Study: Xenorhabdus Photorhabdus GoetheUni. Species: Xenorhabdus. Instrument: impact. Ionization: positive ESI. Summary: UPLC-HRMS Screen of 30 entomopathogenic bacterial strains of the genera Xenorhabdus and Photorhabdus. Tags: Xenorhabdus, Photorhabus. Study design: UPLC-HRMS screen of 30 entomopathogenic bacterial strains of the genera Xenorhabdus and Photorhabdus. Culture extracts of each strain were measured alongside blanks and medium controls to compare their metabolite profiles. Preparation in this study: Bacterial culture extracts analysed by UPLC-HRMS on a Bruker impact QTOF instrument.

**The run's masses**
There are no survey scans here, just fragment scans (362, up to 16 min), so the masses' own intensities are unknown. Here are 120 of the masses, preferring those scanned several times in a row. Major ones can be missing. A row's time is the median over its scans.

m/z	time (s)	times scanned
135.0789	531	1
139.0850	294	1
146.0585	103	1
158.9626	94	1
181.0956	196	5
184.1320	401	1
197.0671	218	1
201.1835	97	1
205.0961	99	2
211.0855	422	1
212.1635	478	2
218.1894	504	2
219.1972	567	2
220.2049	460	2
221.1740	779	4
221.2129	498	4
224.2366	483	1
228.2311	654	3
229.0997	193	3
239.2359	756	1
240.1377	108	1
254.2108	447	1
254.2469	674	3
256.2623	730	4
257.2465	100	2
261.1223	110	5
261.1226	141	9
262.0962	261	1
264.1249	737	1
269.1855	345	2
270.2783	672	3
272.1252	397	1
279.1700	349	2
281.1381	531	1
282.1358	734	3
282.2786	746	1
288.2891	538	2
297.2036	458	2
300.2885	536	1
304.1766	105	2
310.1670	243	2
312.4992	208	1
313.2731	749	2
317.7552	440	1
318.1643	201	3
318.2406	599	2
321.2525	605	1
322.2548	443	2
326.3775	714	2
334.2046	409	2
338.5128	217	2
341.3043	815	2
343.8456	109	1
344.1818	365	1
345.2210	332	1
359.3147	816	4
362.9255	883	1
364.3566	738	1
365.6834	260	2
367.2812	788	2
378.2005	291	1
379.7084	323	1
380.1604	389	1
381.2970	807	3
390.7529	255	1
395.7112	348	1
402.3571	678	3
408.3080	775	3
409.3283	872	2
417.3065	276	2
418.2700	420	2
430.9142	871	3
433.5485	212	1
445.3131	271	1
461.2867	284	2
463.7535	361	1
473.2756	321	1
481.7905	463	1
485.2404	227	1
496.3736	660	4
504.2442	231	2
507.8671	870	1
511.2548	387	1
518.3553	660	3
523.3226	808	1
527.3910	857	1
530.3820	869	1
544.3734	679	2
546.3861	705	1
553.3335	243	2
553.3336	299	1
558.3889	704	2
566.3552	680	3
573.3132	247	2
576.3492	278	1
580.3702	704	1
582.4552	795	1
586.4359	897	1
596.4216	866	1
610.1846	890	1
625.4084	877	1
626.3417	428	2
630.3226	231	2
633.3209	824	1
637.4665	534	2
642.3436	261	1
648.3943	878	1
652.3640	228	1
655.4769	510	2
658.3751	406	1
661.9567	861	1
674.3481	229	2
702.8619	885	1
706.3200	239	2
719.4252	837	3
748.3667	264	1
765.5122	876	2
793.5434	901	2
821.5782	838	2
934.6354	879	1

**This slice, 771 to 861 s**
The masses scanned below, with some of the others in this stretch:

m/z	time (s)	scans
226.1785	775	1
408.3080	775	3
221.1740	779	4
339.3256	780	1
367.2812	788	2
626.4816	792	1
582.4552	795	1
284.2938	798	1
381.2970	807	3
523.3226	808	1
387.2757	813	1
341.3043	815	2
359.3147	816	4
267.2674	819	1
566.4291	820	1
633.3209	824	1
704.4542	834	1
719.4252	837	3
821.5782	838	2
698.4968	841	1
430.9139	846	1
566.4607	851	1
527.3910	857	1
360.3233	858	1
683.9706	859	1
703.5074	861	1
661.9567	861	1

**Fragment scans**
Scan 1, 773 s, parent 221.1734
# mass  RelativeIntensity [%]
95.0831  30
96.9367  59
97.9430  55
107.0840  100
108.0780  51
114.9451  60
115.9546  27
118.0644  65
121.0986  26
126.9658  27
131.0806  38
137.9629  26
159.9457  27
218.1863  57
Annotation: No confident formula. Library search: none.

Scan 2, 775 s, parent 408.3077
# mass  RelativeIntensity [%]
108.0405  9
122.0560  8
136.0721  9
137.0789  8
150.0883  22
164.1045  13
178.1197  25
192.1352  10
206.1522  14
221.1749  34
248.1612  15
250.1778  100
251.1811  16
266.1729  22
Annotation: Candidate ion formulas, none certain: C24H42NO4+ 0.82. Top candidate: [M+H]+ of C24H41NO4. Under C24H42NO4+: assigned ions: 266.1729 C15H24NO3+, 250.1778 C15H24NO2+, 248.1612 C15H22NO2+, 221.1749 C11H25O4+, 206.1522 C13H20NO+, 192.1352 C12H18NO+, 178.1197 C11H16NO+, 164.1045 C10H14NO+, 137.0789 C5H13O4+. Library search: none.

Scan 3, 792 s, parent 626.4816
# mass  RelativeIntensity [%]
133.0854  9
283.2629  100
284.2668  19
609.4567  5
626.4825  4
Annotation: Likely CCCCCCCCCCCCCCCC(=O)OCCOCCOCCOCCOCCOCCOCCOCCO or a close isomer (C32H64O10, [M+NH4]+). Confidence 0.78. Class: Fatty Acyls.
Assigned peaks: 626.4825: C32H68NO10+ (precursor); 609.4567: C32H65O10+ (NH3 lost); 283.2629: C18H35O2+; 133.0854: C6H13O3+

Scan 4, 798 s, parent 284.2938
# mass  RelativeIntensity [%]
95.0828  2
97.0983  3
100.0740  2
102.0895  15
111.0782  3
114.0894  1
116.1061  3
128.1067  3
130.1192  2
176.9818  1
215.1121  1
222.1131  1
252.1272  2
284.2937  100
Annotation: C18H38NO+; most likely C18H37NO as [M+H]+. No structure assigned. Confidence 0.82.
Structure candidates for C18H37NO [M+H]+, most likely first: 38% N,N-dimethylhexadecanamide, CCCCCCCCCCCCCCCC(=O)N(C)C; 62% something else
Assigned peaks: 284.2937: C18H38NO+ (precursor); 128.1067: C7H14NO+ (C11H24 lost); 116.1061: C6H14NO+ (C12H24 lost); 114.0894: C6H12NO+ (C12H26 lost); 111.0782: C7H11O+; 102.0895: C5H12NO+ (C13H26 lost); 100.0740: C5H10NO+ (C13H28 lost)

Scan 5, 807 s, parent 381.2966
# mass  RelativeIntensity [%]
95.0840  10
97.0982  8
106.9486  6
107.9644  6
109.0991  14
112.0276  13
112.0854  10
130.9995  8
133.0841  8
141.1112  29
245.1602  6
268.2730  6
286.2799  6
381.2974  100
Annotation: The ion is C21H42NaO4+. Another ion of the same compound would help confirm this.

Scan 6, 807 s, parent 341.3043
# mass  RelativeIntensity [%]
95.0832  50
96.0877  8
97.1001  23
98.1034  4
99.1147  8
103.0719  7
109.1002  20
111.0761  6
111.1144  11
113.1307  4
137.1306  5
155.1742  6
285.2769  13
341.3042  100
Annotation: Probably MG 18:0, C21H42O4, as [M+H-H2O]+. Confidence 0.72.
Assigned peaks: 341.3042: C21H41O3+ (precursor); 285.2769: C18H37O2+ (C3H4O lost); 137.1306: C10H17+; 113.1307: C8H17+; 111.1144: C8H15+; 109.1002: C8H13+; 99.1147: C7H15+; 97.1001: C7H13+; 95.0832: C7H11+

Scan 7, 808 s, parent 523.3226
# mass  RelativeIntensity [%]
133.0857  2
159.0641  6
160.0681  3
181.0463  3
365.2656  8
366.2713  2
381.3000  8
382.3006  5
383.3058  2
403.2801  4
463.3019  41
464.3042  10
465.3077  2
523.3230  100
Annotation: [M+Na]+ of C27H48O8; a weak lead is 2,3-diacetyloxypropyl 12-acetyloxyoctadecanoate, CCCCCCC(CCCCCCCCCCC(=O)OCC(COC(C)=O)OC(C)=O)OC(C)=O or something close to it. Confidence 0.51.
Structure candidates for C27H48O8 [M+Na]+, most likely first: 37% 2,3-diacetyloxypropyl 12-acetyloxyoctadecanoate, CCCCCCC(CCCCCCCCCCC(=O)OCC(COC(C)=O)OC(C)=O)OC(C)=O; 7% 1,3-diacetyloxypropan-2-yl 12-acetyloxyoctadecanoate, CCCCCCC(CCCCCCCCCCC(=O)OC(COC(C)=O)COC(C)=O)OC(C)=O; 6% CCCCCCCC(CCCCCCCCCC(=O)OCC(COC(C)=O)OC(C)=O)OC(C)=O; 3% 2,3-diacetyloxypropyl 3-acetyloxyoctadecanoate, CCCCCCCCCCCCCCCC(CC(=O)OCC(COC(C)=O)OC(C)=O)OC(C)=O; 47% something else
Assigned peaks: 523.3230: C27H48NaO8+ (precursor); 381.3000: C23H41O4+ (C4H7NaO4 lost); 159.0641: C7H11O4+

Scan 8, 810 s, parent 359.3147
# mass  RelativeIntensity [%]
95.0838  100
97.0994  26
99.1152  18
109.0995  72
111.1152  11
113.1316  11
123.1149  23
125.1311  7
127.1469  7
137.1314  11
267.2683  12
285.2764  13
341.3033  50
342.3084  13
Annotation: Appears at about the same time as scan 6, and together they fit one molecule, C21H42O4, as [M+H-H2O]+ there and [M+H]+ here. Probably MG 18:0, C21H42O4, as [M+H]+. Confidence 0.89.
Assigned peaks: 341.3033: C21H41O3+ (H2O lost); 285.2764: C18H37O2+ (C3H6O2 lost); 267.2683: C18H35O+ (C3H8O3 lost); 137.1314: C10H17+; 127.1469: C9H19+; 125.1311: C9H17+; 123.1149: C9H15+; 113.1316: C8H17+; 111.1152: C8H15+; 109.0995: C8H13+; 99.1152: C7H15+; 97.0994: C7H13+; 95.0838: C7H11+

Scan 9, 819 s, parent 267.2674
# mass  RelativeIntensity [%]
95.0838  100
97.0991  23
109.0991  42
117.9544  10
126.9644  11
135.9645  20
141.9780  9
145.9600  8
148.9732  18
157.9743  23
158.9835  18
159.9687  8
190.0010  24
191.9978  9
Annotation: Best ion formula, uncertain: C18H35O+. A better scan would help confirm this. Confidence 0.89.
Assigned peaks: 109.0991: C8H13+ (C10H22O lost); 97.0991: C7H13+ (C11H22O lost); 95.0838: C7H11+ (C11H24O lost)

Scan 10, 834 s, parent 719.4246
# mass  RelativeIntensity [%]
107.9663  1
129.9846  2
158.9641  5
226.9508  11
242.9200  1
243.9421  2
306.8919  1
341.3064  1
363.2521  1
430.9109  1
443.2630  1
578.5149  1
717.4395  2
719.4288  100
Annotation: Best ion formula, uncertain: C42H64KO7+. Another ion of the same compound would help confirm this.

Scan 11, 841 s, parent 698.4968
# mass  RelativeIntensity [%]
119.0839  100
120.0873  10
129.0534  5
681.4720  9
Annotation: C42H68NO7+; most likely C42H64O7 as [M+NH4]+. No structure assigned. Confidence 0.72.
Structure candidates for C42H64O7 [M+NH4]+, most likely first: 33% CCCCCCCCCCCCCCCCCC(=O)OCC(O)C1OC(c2ccc(C)c(C)c2)OC2COC(c3ccc(C)c(C)c3)OC21; 67% something else
Assigned peaks: 681.4720: C42H65O7+ (NH3 lost); 129.0534: C6H9O3+; 119.0839: C9H11+

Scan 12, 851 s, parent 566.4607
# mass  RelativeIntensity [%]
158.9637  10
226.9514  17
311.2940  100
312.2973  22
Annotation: [M+NH4]+ of C30H60O8; a weak lead is CCCCCCCCCCCCCCCCCC(=O)OCCOCCOCCOCCOCCOCCO or something close to it. Confidence 0.63. Class: Fatty Acyls.
Assigned peaks: 311.2940: C20H39O2+

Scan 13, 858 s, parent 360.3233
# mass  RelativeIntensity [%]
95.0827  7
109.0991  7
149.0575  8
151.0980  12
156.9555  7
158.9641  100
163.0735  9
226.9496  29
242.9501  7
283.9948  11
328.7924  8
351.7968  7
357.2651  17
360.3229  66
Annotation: The ion is C22H43NNaO+. Another ion of the same compound would help confirm this. Some main peaks are unassigned, so the spectrum may be mixed.

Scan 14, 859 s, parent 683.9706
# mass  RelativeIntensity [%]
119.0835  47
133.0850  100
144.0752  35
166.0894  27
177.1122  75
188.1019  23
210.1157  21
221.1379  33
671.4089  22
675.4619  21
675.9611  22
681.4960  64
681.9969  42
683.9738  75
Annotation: No confident formula. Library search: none.

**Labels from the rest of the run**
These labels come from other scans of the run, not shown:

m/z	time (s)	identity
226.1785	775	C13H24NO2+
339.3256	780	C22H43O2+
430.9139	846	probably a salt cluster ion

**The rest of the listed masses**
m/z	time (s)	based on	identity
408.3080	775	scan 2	unknown
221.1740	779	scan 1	unknown
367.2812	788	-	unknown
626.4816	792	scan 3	likely CCCCCCCCCCCCCCCC(=O)OCCOCCOCCOCCOCCOCCOCCOCCO or an isomer, C32H64O10 [M+NH4]+, usually a lab contaminant
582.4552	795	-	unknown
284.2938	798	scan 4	probably C18H37NO [M+H]+
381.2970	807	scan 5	probably C21H42NaO4+
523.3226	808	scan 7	tentatively 2,3-diacetyloxypropyl 12-acetyloxyoctadecanoate or an isomer, C27H48O8 [M+Na]+
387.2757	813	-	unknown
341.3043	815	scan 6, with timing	probably [M+H-H2O]+ of the molecule that gives 359.3147 (likely MG 18:0)
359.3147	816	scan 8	likely MG 18:0, C21H42O4 [M+H]+
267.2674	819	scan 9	tentatively C18H35O+
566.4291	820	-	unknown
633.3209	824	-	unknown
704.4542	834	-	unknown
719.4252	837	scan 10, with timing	probably [M+K]+ of the molecule that gives 698.4968 (C42H64O7)
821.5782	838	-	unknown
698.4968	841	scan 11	probably C42H64O7 [M+NH4]+
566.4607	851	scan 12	tentatively CCCCCCCCCCCCCCCCCC(=O)OCCOCCOCCOCCOCCOCCO or an isomer, C30H60O8 [M+NH4]+, usually a lab contaminant
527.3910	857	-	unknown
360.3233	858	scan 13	probably C22H43NNaO+ (the spectrum may be mixed)
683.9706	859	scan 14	unknown
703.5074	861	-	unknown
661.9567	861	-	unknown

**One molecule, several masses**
- At 816 s, 2 masses probably come from one molecule, likely MG 18:0 (C21H42O4): 359.3147 [M+H]+ and 341.3043 [M+H-H2O]+.
- At 841 s, 2 masses probably come from one molecule, C42H64O7: 698.4968 [M+NH4]+ and 719.4252 [M+K]+.